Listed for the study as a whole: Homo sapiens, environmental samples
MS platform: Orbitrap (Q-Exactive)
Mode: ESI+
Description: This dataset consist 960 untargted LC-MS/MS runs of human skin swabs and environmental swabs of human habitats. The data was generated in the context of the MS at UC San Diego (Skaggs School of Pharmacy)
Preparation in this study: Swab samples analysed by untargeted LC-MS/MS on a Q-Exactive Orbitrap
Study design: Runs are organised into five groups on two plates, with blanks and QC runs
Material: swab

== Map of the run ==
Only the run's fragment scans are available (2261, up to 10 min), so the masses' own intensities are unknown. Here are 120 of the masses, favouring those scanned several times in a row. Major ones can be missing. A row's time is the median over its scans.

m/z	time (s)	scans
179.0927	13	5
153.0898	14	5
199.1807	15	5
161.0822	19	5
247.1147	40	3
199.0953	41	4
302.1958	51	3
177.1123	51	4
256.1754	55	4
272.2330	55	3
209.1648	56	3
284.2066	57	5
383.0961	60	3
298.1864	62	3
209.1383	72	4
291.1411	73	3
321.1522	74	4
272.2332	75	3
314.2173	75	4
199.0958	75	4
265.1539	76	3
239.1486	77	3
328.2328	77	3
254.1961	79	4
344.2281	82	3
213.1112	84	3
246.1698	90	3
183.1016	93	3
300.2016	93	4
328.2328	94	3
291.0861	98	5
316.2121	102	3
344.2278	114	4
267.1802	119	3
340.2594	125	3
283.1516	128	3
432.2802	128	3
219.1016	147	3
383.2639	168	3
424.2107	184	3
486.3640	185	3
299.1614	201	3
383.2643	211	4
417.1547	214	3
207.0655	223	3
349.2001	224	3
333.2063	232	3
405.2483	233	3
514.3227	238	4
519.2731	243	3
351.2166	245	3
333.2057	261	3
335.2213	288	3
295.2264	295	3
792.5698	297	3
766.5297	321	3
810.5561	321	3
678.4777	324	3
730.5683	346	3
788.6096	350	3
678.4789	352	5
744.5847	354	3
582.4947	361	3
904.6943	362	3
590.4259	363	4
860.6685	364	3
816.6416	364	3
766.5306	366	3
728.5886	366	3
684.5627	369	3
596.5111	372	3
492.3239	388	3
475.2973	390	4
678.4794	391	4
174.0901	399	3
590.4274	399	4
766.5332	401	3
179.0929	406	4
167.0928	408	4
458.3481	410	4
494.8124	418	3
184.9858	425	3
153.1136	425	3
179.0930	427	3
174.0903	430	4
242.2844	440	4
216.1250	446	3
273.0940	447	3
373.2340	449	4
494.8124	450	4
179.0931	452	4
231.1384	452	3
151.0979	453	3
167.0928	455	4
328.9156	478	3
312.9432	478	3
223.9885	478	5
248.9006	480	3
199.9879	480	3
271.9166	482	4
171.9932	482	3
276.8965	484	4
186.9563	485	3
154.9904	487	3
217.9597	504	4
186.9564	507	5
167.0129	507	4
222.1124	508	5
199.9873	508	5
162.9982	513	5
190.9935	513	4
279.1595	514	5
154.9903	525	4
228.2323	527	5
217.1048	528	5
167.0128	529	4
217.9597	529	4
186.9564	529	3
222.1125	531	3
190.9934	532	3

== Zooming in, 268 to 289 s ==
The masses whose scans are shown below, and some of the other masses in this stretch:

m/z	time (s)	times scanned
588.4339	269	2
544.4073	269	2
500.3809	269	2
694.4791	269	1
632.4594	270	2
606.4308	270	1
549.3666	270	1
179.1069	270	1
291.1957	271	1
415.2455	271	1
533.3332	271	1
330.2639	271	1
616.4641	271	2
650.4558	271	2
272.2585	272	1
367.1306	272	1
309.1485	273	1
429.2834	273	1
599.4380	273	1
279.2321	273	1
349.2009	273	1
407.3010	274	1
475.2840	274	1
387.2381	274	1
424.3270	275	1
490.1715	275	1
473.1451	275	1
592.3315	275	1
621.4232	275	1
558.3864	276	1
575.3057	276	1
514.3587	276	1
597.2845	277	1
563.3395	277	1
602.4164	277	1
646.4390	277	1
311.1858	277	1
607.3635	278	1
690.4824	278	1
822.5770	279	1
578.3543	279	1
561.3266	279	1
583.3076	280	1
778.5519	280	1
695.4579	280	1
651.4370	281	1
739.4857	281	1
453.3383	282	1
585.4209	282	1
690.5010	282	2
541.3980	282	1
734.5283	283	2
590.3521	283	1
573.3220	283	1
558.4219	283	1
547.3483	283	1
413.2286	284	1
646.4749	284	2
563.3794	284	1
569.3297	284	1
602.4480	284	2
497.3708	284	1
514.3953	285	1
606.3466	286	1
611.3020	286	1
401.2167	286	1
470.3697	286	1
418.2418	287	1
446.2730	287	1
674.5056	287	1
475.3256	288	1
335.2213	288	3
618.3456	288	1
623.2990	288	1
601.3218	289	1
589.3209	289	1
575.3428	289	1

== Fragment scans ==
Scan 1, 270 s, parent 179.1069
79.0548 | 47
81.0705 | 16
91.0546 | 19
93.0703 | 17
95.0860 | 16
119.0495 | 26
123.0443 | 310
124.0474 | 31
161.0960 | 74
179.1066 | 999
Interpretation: Ion formula C11H15O2+; adduct and structure open. Estimated probability 1.00.
Annotated peaks: 79.0548 C6H7+; 81.0705 C6H9+; 91.0546 C7H7+; 93.0703 C7H9+; 95.0860 C7H11+; 119.0495 C8H7O+; 123.0443 C7H7O2+; 161.0960 C11H13O+; 179.1066 precursor

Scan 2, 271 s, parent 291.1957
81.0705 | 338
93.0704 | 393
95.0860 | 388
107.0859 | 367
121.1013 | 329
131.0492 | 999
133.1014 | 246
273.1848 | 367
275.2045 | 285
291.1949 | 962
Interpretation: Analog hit: 8-[3-oxo-2-[(E)-pent-2-enyl]cyclopenten-1-yl]octanoic acid | CCC=CCC1=C(CCCCCCCC(=O)O)CCC1=O | [M+H]+ | delta -2.0157 | -H2. (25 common, 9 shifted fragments) That gives C18H26O3 ([M+H]+). The formula is firmer than the structure.
Annotated peaks: 81.0705 C6H9+; 93.0704 C7H9+; 95.0860 C7H11+; 107.0859 C8H11+; 121.1013 C9H13+; 131.0492 C9H7O+; 273.1848 C18H25O2+; 291.1949 precursor

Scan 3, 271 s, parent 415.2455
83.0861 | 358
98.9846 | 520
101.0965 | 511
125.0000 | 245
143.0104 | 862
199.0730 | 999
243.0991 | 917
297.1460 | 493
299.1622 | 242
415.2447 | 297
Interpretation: Level 3: C18H39O8P | [M+H]+ | CCCCOCCOP(=O)(OCCOCCCC)OCCOCCC(C)O or isomer.
Annotated peaks: 83.0861 C6H11+; 98.9846 H4O4P+; 101.0965 C6H13O+; 125.0000 C2H6O4P+; 143.0104 C2H8O5P+; 199.0730 C6H16O5P+; 243.0991 C8H20O6P+; 297.1460 C12H26O6P+; 299.1622 C12H28O6P+; 415.2447 precursor

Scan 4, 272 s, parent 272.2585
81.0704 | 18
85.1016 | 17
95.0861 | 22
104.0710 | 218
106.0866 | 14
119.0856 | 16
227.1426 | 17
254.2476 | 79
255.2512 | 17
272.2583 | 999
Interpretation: Ion formula C16H34NO2+; adduct and structure open. Estimated probability 1.00.
Annotated peaks: 81.0704 C6H9+; 85.1016 C6H13+; 95.0861 C7H11+; 104.0710 C4H10NO2+; 106.0866 C4H12NO2+; 119.0856 C9H11+; 254.2476 C16H32NO+; 272.2583 precursor

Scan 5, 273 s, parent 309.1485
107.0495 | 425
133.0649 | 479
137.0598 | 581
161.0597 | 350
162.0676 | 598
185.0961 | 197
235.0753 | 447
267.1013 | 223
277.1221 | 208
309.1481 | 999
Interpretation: Ion formula C20H21O3+; adduct and structure open. Estimated probability 0.98.
Annotated peaks: 107.0495 C7H7O+; 133.0649 C9H9O+; 137.0598 C8H9O2+; 161.0597 C10H9O2+; 162.0676 C10H10O2+•; 185.0961 C13H13O+; 235.0753 C16H11O2+; 267.1013 C17H15O3+; 277.1221 C19H17O2+; 309.1481 precursor

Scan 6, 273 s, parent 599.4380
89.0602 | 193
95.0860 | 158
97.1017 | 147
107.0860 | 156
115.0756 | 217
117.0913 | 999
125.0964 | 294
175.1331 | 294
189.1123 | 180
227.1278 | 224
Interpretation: Likely PPG (10), CC(O)COC(C)COC(C)COC(C)COC(C)COC(C)COC(C)COC(C)COC(C)COC(C)CO or a close isomer (C30H62O11, [M+H]+). Estimated probability 0.79. Likely class: Organooxygen compounds. A better scan would help confirm this.
Annotated peaks: 89.0602 C4H9O2+; 95.0860 C7H11+; 97.1017 C7H13+; 107.0860 C8H11+; 115.0756 C6H11O2+; 117.0913 C6H13O2+; 125.0964 C8H13O+; 175.1331 C9H19O3+; 189.1123 C9H17O4+; 227.1278 C12H19O4+
Candidates for C30H62O11 [M+H]+, with the chance of each: PPG (10), CC(O)COC(C)COC(C)COC(C)COC(C)COC(C)COC(C)COC(C)COC(C)COC(C)CO 0.37; CC(O)COC(C)COC(C)COC(C)COC(C)COCC(C)OCC(C)OCC(C)OCC(C)OCC(C)O 0.06; none of these 0.57

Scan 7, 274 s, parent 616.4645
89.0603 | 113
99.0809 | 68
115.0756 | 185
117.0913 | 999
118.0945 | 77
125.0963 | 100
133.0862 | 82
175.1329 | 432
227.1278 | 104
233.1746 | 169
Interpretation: Appears at about the same time as scan 6, and the two masses fit one molecule, C30H62O11, as [M+H]+ there and [M+NH4]+ here. Tentatively PPG (10), CC(O)COC(C)COC(C)COC(C)COC(C)COC(C)COC(C)COC(C)COC(C)COC(C)CO (C30H62O11, [M+NH4]+). Estimated probability 0.67.
Annotated peaks: 89.0603 C4H9O2+; 99.0809 C6H11O+; 115.0756 C6H11O2+; 117.0913 C6H13O2+; 125.0963 C8H13O+; 175.1329 C9H19O3+; 227.1278 C12H19O4+; 233.1746 C12H25O4+
Candidates for C30H62O11 [M+NH4]+, with the chance of each: PPG (10), CC(O)COC(C)COC(C)COC(C)COC(C)COC(C)COC(C)COC(C)COC(C)COC(C)CO 0.67; CC(O)COC(C)COC(C)COC(C)COC(C)COCC(C)OCC(C)OCC(C)OCC(C)OCC(C)O 0.07; none of these 0.26

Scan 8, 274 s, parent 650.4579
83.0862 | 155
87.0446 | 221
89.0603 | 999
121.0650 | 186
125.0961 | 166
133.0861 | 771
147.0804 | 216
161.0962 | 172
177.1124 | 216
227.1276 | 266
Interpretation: Fragments with one fitting formula: 125.0961 C8H13O+, 121.0650 C8H9O+, 89.0603 C4H9O2+, 87.0446 C4H7O2+, 83.0862 C6H11+.

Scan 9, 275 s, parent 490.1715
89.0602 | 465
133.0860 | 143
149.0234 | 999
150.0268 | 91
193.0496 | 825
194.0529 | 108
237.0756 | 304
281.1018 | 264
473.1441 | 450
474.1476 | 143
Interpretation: Likely formula C24H24O10 ([M+NH4]+, ion C24H28NO10+). Estimated probability 0.95.
Annotated peaks: 89.0602 C4H9O2+; 149.0234 C8H5O3+; 193.0496 C10H9O4+; 237.0756 C12H13O5+; 281.1018 C14H17O6+; 473.1441 C24H25O10+

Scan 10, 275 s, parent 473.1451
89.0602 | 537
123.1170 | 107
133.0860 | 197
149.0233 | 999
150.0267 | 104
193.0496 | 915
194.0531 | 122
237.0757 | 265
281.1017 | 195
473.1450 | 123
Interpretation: Appears at about the same time as scan 9, and the two masses fit one molecule, C24H24O10, as [M+NH4]+ there and [M+H]+ here. [M+H]+ of C24H24O10; a weak lead is O=C1OCCOCCOC(=O)c2ccccc2C(=O)OCCOCCOC(=O)c2ccccc21 or something close to it. Estimated probability 0.50.
Annotated peaks: 89.0602 C4H9O2+; 123.1170 C9H15+; 149.0233 C8H5O3+; 193.0496 C10H9O4+; 237.0757 C12H13O5+; 281.1017 C14H17O6+; 473.1450 precursor
Candidates for C24H24O10 [M+H]+, with the chance of each: O=C1OCCOCCOC(=O)c2ccccc2C(=O)OCCOCCOC(=O)c2ccccc21 0.43; O=C1OCCOCCOC(=O)c2ccc(cc2)C(=O)OCCOCCOC(=O)c2ccc1cc2 0.10; none of these 0.47

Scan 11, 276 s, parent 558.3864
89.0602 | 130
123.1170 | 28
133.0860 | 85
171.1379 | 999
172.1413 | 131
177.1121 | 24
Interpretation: [M+NH4]+ of C26H52O11, probably CCCCCCCC(=O)OCCOCCOCCOCCOCCOCCOCCOCCOCCO. Estimated probability 0.74. Likely class: Fatty Acyls.
Annotated peaks: 89.0602 C4H9O2+; 171.1379 C10H19O2+
Candidates for C26H52O11 [M+NH4]+, with the chance of each: CCCCCCCC(=O)OCCOCCOCCOCCOCCOCCOCCOCCOCCO 0.74; CCCCC(CC)C(=O)OCCOCCOCCOCCOCCOCCOCCOCCOCCO 0.05; none of these 0.21

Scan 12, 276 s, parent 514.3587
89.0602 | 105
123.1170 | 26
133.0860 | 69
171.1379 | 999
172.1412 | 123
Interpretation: Tentatively CCCCCCCC(=O)OCCOCCOCCOCCOCCOCCOCCOCCO (C24H48O10, [M+NH4]+). Estimated probability 0.69.
Annotated peaks: 89.0602 C4H9O2+; 171.1379 C10H19O2+
Candidates for C24H48O10 [M+NH4]+, with the chance of each: CCCCCCCC(=O)OCCOCCOCCOCCOCCOCCOCCOCCO 0.69; none of these 0.31

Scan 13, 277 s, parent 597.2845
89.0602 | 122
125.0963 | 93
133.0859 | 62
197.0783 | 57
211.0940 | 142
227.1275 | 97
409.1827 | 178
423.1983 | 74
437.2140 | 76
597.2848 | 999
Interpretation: Fragments with one fitting formula: 125.0963 C8H13O+, 89.0602 C4H9O2+.

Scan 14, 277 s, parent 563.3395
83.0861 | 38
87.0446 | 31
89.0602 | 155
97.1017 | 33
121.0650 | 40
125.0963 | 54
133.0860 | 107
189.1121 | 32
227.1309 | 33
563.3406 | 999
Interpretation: Elutes with scan 11, and the two masses fit one molecule, C26H52O11, as [M+NH4]+ there and [M+Na]+ here. Without that clue: Fragments with one fitting formula: 125.0963 C8H13O+, 121.0650 C8H9O+, 97.1017 C7H13+, 89.0602 C4H9O2+, 87.0446 C4H7O2+, 83.0861 C6H11+.

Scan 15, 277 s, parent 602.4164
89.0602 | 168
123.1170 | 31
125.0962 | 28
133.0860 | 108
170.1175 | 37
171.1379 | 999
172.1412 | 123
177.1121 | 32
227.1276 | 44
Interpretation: Fragments with one fitting formula: 89.0602 C4H9O2+.

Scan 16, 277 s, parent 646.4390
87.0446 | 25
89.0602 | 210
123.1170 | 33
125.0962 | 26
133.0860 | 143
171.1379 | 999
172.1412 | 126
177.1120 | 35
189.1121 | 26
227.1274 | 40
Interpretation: Tentatively CCCCCCCC(=O)OCCOCCOCCOCCOCCOCCOCCOCCOCCOCCOCCO (C30H60O13, [M+NH4]+). A better scan would help confirm this. Estimated probability 0.60.
Annotated peaks: 89.0602 C4H9O2+; 171.1379 C10H19O2+
Candidates for C30H60O13 [M+NH4]+, with the chance of each: CCCCCCCC(=O)OCCOCCOCCOCCOCCOCCOCCOCCOCCOCCOCCO 0.60; CCCCC(CC)C(=O)OCCOCCOCCOCCOCCOCCOCCOCCOCCOCCOCCO 0.06; none of these 0.34

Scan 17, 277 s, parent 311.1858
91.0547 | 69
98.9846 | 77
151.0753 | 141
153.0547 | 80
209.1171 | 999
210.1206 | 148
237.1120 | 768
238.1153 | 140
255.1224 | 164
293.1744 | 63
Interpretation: Likely formula C17H26O5 ([M+H]+, ion C17H27O5+). Estimated probability 0.89.
Annotated peaks: 91.0547 C7H7+; 151.0753 C9H11O2+; 153.0547 C8H9O3+; 209.1171 C12H17O3+; 237.1120 C13H17O4+; 255.1224 C13H19O5+; 293.1744 C17H25O4+

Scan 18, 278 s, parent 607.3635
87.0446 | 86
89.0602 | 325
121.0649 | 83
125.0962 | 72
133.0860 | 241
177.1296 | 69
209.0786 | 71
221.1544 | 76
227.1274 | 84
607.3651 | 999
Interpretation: Ion formula probably C28H56NaO12+. Another ion of the same compound would help confirm this. Estimated probability 0.59.
Annotated peaks: 87.0446 C4H7O2+; 89.0602 C4H9O2+; 121.0649 C8H9O+; 125.0962 C8H13O+; 221.1544 C14H21O2+; 227.1274 C12H19O4+; 607.3651 precursor

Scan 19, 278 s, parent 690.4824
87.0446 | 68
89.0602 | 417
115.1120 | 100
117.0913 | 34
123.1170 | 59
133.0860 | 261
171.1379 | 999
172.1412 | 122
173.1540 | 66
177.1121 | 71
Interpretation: Fragments with one fitting formula: 173.1540 C10H21O2+, 123.1170 C9H15+, 115.1120 C7H15O+, 89.0602 C4H9O2+, 87.0446 C4H7O2+.

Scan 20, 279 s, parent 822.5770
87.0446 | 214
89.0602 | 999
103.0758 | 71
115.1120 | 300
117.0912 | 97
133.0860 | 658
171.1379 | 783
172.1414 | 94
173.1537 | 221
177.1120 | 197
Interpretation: Fragments with one fitting formula: 117.0912 C6H13O2+, 115.1120 C7H15O+, 103.0758 C5H11O2+, 89.0602 C4H9O2+, 87.0446 C4H7O2+.

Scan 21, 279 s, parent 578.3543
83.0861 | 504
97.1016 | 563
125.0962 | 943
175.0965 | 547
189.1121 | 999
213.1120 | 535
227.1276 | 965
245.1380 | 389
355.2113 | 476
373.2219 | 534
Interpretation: Ion formula probably C28H52NO11+.
Annotated peaks: 83.0861 C6H11+; 97.1016 C7H13+; 125.0962 C8H13O+; 175.0965 C8H15O4+; 189.1121 C9H17O4+; 213.1120 C11H17O4+; 227.1276 C12H19O4+; 245.1380 C12H21O5+; 355.2113 C19H31O6+; 373.2219 C19H33O7+

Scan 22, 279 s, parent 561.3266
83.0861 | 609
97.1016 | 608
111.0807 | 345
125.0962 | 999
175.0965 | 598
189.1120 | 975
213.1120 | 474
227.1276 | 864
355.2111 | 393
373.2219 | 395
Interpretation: Ion formula probably C28H49O11+.
Annotated peaks: 83.0861 C6H11+; 97.1016 C7H13+; 111.0807 C7H11O+; 125.0962 C8H13O+; 175.0965 C8H15O4+; 189.1120 C9H17O4+; 213.1120 C11H17O4+; 227.1276 C12H19O4+; 355.2111 C19H31O6+; 373.2219 C19H33O7+

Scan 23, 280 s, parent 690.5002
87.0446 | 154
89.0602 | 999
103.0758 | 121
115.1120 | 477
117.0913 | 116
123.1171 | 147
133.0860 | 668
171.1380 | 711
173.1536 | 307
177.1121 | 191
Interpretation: Fragments with one fitting formula: 123.1171 C9H15+, 117.0913 C6H13O2+, 115.1120 C7H15O+, 103.0758 C5H11O2+, 89.0602 C4H9O2+, 87.0446 C4H7O2+.

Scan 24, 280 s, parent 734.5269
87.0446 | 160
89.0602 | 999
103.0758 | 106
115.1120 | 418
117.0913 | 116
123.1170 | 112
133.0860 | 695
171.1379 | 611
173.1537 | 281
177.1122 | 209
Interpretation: Fragments with one fitting formula: 123.1170 C9H15+, 117.0913 C6H13O2+, 115.1120 C7H15O+, 103.0758 C5H11O2+, 89.0602 C4H9O2+, 87.0446 C4H7O2+.

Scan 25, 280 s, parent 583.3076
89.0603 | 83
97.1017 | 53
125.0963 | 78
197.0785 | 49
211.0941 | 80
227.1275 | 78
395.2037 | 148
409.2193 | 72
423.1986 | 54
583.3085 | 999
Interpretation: Ion formula probably C28H48NaO11+. Estimated probability 0.57.
Annotated peaks: 89.0603 C4H9O2+; 97.1017 C7H13+; 125.0963 C8H13O+; 197.0785 C8H14NaO4+; 211.0941 C9H16NaO4+; 227.1275 C12H19O4+; 395.2037 C19H32NaO7+; 409.2193 C20H34NaO7+; 423.1986 C20H32NaO8+; 583.3085 precursor

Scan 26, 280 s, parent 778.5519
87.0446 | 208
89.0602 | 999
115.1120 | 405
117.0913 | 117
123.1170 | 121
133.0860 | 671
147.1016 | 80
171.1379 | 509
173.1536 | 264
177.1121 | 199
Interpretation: Fragments with one fitting formula: 123.1170 C9H15+, 117.0913 C6H13O2+, 115.1120 C7H15O+, 89.0602 C4H9O2+, 87.0446 C4H7O2+.

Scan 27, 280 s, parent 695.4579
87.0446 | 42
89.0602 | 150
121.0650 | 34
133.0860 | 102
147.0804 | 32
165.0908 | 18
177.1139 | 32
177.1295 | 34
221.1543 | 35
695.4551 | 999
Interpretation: Fragments with one fitting formula: 121.0650 C8H9O+, 89.0602 C4H9O2+, 87.0446 C4H7O2+. Formula candidates: C36H63N4O9+ 0.12.

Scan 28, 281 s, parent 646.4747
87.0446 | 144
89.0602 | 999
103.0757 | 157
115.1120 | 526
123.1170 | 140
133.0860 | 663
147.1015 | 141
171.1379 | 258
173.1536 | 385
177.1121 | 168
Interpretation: Fragments with one fitting formula: 123.1170 C9H15+, 115.1120 C7H15O+, 103.0757 C5H11O2+, 89.0602 C4H9O2+, 87.0446 C4H7O2+. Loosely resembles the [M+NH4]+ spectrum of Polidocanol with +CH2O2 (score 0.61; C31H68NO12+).

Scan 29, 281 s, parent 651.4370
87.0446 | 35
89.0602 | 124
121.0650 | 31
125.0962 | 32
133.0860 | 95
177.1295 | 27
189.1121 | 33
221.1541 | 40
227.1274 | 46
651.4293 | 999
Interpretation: Fragments with one fitting formula: 125.0962 C8H13O+, 121.0650 C8H9O+, 89.0602 C4H9O2+, 87.0446 C4H7O2+.

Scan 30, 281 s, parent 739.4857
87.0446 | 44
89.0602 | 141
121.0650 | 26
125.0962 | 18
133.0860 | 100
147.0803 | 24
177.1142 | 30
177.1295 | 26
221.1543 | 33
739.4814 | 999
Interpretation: Fragments with one fitting formula: 125.0962 C8H13O+, 121.0650 C8H9O+, 89.0602 C4H9O2+, 87.0446 C4H7O2+.

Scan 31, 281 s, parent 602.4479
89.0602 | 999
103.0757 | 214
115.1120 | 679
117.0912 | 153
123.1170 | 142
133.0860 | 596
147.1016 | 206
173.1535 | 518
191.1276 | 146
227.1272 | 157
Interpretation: Ion formula probably C29H64NO11+. The call may need more than this one scan. Estimated probability 0.69.
Annotated peaks: 89.0602 C4H9O2+; 103.0757 C5H11O2+; 115.1120 C7H15O+; 117.0912 C6H13O2+; 123.1170 C9H15+; 147.1016 C7H15O3+; 173.1535 C10H21O2+; 191.1276 C9H19O4+; 227.1272 C12H19O4+

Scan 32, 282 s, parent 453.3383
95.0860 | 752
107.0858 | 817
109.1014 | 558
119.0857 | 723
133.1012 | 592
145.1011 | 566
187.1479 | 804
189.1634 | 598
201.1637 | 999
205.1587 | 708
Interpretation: Ion formula C30H45O3+; adduct and structure open. Estimated probability 1.00. Likely class: Prenol lipids.
Annotated peaks: 95.0860 C7H11+; 107.0858 C8H11+; 109.1014 C8H13+; 119.0857 C9H11+; 145.1011 C11H13+; 187.1479 C14H19+; 189.1634 C14H21+; 201.1637 C15H21+; 205.1587 C14H21O+

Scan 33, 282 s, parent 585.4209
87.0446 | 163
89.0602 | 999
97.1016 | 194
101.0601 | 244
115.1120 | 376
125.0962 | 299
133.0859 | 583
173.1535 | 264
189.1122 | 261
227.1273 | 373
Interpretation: Ion formula probably C29H61O11+. The call may need more than this one scan. Estimated probability 0.50.
Annotated peaks: 87.0446 C4H7O2+; 89.0602 C4H9O2+; 97.1016 C7H13+; 101.0601 C5H9O2+; 115.1120 C7H15O+; 125.0962 C8H13O+; 173.1535 C10H21O2+; 189.1122 C9H17O4+; 227.1273 C12H19O4+
Candidates for C29H60O11 [M+H]+, with the chance of each: CCCCCCCCCOCCOCCOCCOCCOCCOCCOCCOCCOCCOCCO 0.15; none of these 0.85

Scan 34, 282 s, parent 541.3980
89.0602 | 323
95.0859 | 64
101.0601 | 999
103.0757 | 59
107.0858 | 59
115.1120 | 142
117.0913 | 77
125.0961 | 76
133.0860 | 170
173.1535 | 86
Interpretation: Fragments with one fitting formula: 125.0961 C8H13O+, 117.0913 C6H13O2+, 115.1120 C7H15O+, 107.0858 C8H11+, 103.0757 C5H11O2+, 101.0601 C5H9O2+, 95.0859 C7H11+, 89.0602 C4H9O2+.

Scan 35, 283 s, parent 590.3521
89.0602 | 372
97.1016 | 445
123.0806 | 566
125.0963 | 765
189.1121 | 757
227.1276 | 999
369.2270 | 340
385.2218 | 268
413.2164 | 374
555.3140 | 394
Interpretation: Ion formula probably C29H52NO11+. Estimated probability 0.67.
Annotated peaks: 89.0602 C4H9O2+; 97.1016 C7H13+; 123.0806 C8H11O+; 125.0963 C8H13O+; 189.1121 C9H17O4+; 227.1276 C12H19O4+; 369.2270 C20H33O6+; 385.2218 C20H33O7+; 413.2164 C21H33O8+

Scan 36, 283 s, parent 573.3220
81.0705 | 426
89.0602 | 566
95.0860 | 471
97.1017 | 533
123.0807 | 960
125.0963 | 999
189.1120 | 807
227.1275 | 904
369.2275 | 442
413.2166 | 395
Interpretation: Fragments with one fitting formula: 125.0963 C8H13O+, 123.0807 C8H11O+, 97.1017 C7H13+, 95.0860 C7H11+, 89.0602 C4H9O2+, 81.0705 C6H9+. Formula candidates: C27H50NaO11+ 0.10.

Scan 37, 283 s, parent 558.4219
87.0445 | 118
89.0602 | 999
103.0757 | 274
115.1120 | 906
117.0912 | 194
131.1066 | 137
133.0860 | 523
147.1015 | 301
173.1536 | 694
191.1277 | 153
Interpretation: Likely formula C27H56O10 ([M+NH4]+, ion C27H60NO10+). Estimated probability 0.87.
Annotated peaks: 87.0445 C4H7O2+; 89.0602 C4H9O2+; 103.0757 C5H11O2+; 115.1120 C7H15O+; 117.0912 C6H13O2+; 131.1066 C7H15O2+; 147.1015 C7H15O3+; 173.1536 C10H21O2+; 191.1277 C9H19O4+
Candidates for C27H56O10 [M+NH4]+, with the chance of each: CCCCCOCCOCCOCCOCCOCCOCCOCCOCCOCCOCCCC 0.11; none of these 0.89

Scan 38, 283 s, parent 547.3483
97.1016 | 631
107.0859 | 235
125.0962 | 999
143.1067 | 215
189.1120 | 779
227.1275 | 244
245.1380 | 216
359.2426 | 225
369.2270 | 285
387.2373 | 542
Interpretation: Likely formula C28H50O10 ([M+H]+, ion C28H51O10+). Estimated probability 0.85.
Annotated peaks: 97.1016 C7H13+; 107.0859 C8H11+; 125.0962 C8H13O+; 143.1067 C8H15O2+; 189.1120 C9H17O4+; 227.1275 C12H19O4+; 245.1380 C12H21O5+; 359.2426 C19H35O6+; 369.2270 C20H33O6+; 387.2373 C20H35O7+

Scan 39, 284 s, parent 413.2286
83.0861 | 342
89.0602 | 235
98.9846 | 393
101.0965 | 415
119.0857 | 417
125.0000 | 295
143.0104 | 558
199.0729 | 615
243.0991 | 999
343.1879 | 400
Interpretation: Likely formula C18H37O8P ([M+H]+, ion C18H38O8P+). Estimated probability 0.91.
Annotated peaks: 83.0861 C6H11+; 89.0602 C4H9O2+; 98.9846 H4O4P+; 101.0965 C6H13O+; 119.0857 C9H11+; 125.0000 C2H6O4P+; 143.0104 C2H8O5P+; 199.0729 C6H16O5P+; 243.0991 C8H20O6P+; 343.1879 C14H32O7P+

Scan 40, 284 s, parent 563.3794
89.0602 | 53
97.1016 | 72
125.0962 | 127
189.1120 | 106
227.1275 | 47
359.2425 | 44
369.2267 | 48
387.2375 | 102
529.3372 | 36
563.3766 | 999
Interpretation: Comes out with scan 37, and the two masses fit one molecule, C27H56O10, as [M+NH4]+ there and [M+Na]+ here. So this ion is probably C27H56NaO10+.
Annotated peaks: 89.0602 C4H9O2+; 97.1016 C7H13+; 125.0962 C8H13O+; 189.1120 C9H17O4+; 227.1275 C12H19O4+; 359.2425 C17H36NaO6+; 387.2375 C18H36NaO7+; 563.3766 precursor

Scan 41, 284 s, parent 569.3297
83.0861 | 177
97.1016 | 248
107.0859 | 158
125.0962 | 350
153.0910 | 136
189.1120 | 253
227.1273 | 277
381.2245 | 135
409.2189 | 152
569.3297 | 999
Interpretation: Elutes with scan 38, and together they fit one molecule, C28H50O10, as [M+H]+ there and [M+Na]+ here. That would make the ion C28H50NaO10+.
Annotated peaks: 83.0861 C6H11+; 97.1016 C7H13+; 107.0859 C8H11+; 125.0962 C8H13O+; 153.0910 C9H13O2+; 189.1120 C9H17O4+; 227.1273 C12H19O4+; 381.2245 C19H34NaO6+; 409.2189 C20H34NaO7+; 569.3297 precursor

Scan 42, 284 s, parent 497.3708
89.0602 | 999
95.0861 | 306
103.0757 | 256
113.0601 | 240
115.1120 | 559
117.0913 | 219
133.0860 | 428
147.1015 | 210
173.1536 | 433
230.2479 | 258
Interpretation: Ion formula probably C25H53O9+. Another ion of the same compound would help confirm this. Estimated probability 0.53.
Annotated peaks: 89.0602 C4H9O2+; 95.0861 C7H11+; 103.0757 C5H11O2+; 113.0601 C6H9O2+; 115.1120 C7H15O+; 117.0913 C6H13O2+; 147.1015 C7H15O3+; 173.1536 C10H21O2+

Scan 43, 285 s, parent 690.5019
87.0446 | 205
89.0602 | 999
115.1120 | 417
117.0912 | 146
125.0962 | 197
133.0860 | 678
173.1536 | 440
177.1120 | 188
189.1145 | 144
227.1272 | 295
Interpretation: Fragments with one fitting formula: 125.0962 C8H13O+, 117.0912 C6H13O2+, 115.1120 C7H15O+, 89.0602 C4H9O2+, 87.0446 C4H7O2+.

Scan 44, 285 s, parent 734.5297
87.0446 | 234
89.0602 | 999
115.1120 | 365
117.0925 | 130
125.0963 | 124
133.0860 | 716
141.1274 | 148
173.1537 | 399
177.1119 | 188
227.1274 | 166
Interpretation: Fragments with one fitting formula: 141.1274 C9H17O+, 125.0963 C8H13O+, 115.1120 C7H15O+, 89.0602 C4H9O2+, 87.0446 C4H7O2+. Formula candidates: C39H77NO9P+ 0.20.

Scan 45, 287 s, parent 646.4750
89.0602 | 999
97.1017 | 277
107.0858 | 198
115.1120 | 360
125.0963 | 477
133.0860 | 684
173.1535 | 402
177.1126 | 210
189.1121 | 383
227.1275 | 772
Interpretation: Ion formula probably C31H68NO12+. The call may need more than this one scan. Estimated probability 0.56.
Annotated peaks: 89.0602 C4H9O2+; 97.1017 C7H13+; 107.0858 C8H11+; 115.1120 C7H15O+; 125.0963 C8H13O+; 173.1535 C10H21O2+; 177.1126 C8H17O4+; 189.1121 C9H17O4+; 227.1275 C12H19O4+

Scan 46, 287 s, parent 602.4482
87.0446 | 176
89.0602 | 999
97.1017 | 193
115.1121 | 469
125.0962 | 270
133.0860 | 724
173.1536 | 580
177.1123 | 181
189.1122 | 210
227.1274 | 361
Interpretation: Ion formula probably C29H64NO11+. The call may need more than this one scan. Estimated probability 0.62.
Annotated peaks: 87.0446 C4H7O2+; 89.0602 C4H9O2+; 97.1017 C7H13+; 115.1121 C7H15O+; 125.0962 C8H13O+; 173.1536 C10H21O2+; 177.1123 C8H17O4+; 189.1122 C9H17O4+; 227.1274 C12H19O4+

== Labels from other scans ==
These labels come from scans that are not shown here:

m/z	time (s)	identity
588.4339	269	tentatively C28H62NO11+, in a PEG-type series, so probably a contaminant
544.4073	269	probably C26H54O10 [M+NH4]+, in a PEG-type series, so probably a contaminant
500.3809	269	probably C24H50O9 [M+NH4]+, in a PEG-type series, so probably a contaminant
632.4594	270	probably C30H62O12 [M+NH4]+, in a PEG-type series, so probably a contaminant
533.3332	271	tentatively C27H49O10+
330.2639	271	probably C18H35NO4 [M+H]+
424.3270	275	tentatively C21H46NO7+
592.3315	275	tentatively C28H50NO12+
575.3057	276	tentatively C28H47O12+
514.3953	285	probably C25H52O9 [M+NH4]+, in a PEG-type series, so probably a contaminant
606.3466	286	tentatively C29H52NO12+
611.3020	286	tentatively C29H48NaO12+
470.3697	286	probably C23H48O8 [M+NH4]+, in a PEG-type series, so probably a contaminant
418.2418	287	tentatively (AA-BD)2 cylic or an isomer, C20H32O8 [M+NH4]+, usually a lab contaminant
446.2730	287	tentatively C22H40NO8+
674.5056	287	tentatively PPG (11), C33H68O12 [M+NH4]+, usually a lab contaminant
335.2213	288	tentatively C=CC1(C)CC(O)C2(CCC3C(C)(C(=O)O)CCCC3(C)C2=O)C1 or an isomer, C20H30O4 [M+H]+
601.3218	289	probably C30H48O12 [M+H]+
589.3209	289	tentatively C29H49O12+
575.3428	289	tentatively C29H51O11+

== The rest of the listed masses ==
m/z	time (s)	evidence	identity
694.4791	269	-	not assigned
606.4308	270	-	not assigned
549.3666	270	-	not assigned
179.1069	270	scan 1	C11H15O2+
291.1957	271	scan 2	probably C18H26O3 [M+H]+
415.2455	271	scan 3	tentatively CCCCOCCOP(=O)(OCCOCCCC)OCCOCCC(C)O or an isomer, C18H39O8P [M+H]+, usually a lab contaminant
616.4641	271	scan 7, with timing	probably [M+NH4]+ of the molecule that gives 599.4380 (likely PPG (10) or an isomer), usually a lab contaminant
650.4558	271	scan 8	not assigned
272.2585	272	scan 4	C16H34NO2+
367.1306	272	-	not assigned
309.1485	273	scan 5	C20H21O3+
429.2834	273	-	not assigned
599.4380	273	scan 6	likely PPG (10) or an isomer, C30H62O11 [M+H]+, usually a lab contaminant
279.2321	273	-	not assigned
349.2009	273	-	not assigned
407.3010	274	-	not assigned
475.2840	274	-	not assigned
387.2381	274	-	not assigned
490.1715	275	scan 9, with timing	probably [M+NH4]+ of the molecule that gives 473.1451 (C24H24O10), usually a lab contaminant
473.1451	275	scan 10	tentatively O=C1OCCOCCOC(=O)c2ccccc2C(=O)OCCOCCOC(=O)c2ccccc21 or an isomer, C24H24O10 [M+H]+, usually a lab contaminant
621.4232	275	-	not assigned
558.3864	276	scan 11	likely CCCCCCCC(=O)OCCOCCOCCOCCOCCOCCOCCOCCOCCO, C26H52O11 [M+NH4]+, usually a lab contaminant
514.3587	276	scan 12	tentatively CCCCCCCC(=O)OCCOCCOCCOCCOCCOCCOCCOCCO, C24H48O10 [M+NH4]+, usually a lab contaminant
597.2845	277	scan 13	not assigned
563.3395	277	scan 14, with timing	probably [M+Na]+ of the molecule that gives 558.3864 (likely CCCCCCCC(=O)OCCOCCOCCOCCOCCOCCOCCOCCOCCO), usually a lab contaminant
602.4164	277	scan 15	not assigned
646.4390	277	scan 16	tentatively CCCCCCCC(=O)OCCOCCOCCOCCOCCOCCOCCOCCOCCOCCOCCO, C30H60O13 [M+NH4]+, usually a lab contaminant
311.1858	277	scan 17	probably C17H26O5 [M+H]+
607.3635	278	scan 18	tentatively C28H56NaO12+
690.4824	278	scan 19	not assigned
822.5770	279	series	likely a PEG-type polymer or detergent, one of a series 44.026 Da apart in neutral mass
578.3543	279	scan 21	tentatively C28H52NO11+
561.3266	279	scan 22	tentatively C28H49O11+
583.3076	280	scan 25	tentatively C28H48NaO11+
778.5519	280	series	likely a PEG-type polymer or detergent, one of a series 44.026 Da apart in neutral mass
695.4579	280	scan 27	not assigned
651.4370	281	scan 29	not assigned
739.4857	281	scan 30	not assigned
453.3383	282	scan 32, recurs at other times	C30H45O3+ (perhaps background, or a peak's tail)
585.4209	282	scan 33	tentatively C29H61O11+
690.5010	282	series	likely a PEG-type polymer or detergent, one of a series 44.026 Da apart in neutral mass
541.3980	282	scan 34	not assigned
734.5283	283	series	likely a PEG-type polymer or detergent, one of a series 44.026 Da apart in neutral mass
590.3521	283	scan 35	tentatively C29H52NO11+
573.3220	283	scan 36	not assigned
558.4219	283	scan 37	probably C27H56O10 [M+NH4]+, in a PEG-type series, so probably a contaminant
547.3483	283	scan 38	probably C28H50O10 [M+H]+
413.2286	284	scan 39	probably C18H37O8P [M+H]+
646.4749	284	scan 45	tentatively C31H68NO12+, in a PEG-type series, so probably a contaminant
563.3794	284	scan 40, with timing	probably [M+Na]+ of the molecule that gives 558.4219 (C27H56O10), in a PEG-type series, so probably a contaminant
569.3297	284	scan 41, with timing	probably [M+Na]+ of the molecule that gives 547.3483 (C28H50O10)
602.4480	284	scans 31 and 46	tentatively C29H64NO11+, in a PEG-type series, so probably a contaminant
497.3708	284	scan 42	tentatively C25H53O9+
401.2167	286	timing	probably [M+H]+ of the molecule that gives 418.2418 (tentatively (AA-BD)2 cylic or an isomer), usually a lab contaminant
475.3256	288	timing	probably [M+Na]+ of the molecule that gives 470.3697 (C23H48O8), in a PEG-type series, so probably a contaminant
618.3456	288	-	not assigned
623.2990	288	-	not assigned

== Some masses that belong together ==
- At 273 s, 2 masses probably come from one molecule, likely PPG (10) or an isomer (C30H62O11), usually a lab contaminant: 599.4380 [M+H]+ and 616.4641 [M+NH4]+.
- At 275 s, 2 masses probably come from one molecule, tentatively O=C1OCCOCCOC(=O)c2ccccc2C(=O)OCCOCCOC(=O)c2ccccc21 or an isomer (C24H24O10), usually a lab contaminant: 473.1451 [M+H]+ and 490.1715 [M+NH4]+.
- At 276 s, 2 masses probably come from one molecule, likely CCCCCCCC(=O)OCCOCCOCCOCCOCCOCCOCCOCCOCCO (C26H52O11), usually a lab contaminant: 558.3864 [M+NH4]+ and 563.3395 [M+Na]+.
- At 283 s, 2 masses probably come from one molecule, C27H56O10, in a PEG-type series, so probably a contaminant: 558.4219 [M+NH4]+ and 563.3794 [M+Na]+.
- At 283 s, 2 masses probably come from one molecule, C28H50O10: 547.3483 [M+H]+ and 569.3297 [M+Na]+.
- At 286 s, 2 masses probably come from one molecule, C23H48O8, in a PEG-type series, so probably a contaminant: 470.3697 [M+NH4]+ and 475.3256 [M+Na]+.
- At 287 s, 2 masses probably come from one molecule, tentatively (AA-BD)2 cylic or an isomer (C20H32O8), usually a lab contaminant: 418.2418 [M+NH4]+ and 401.2167 [M+H]+.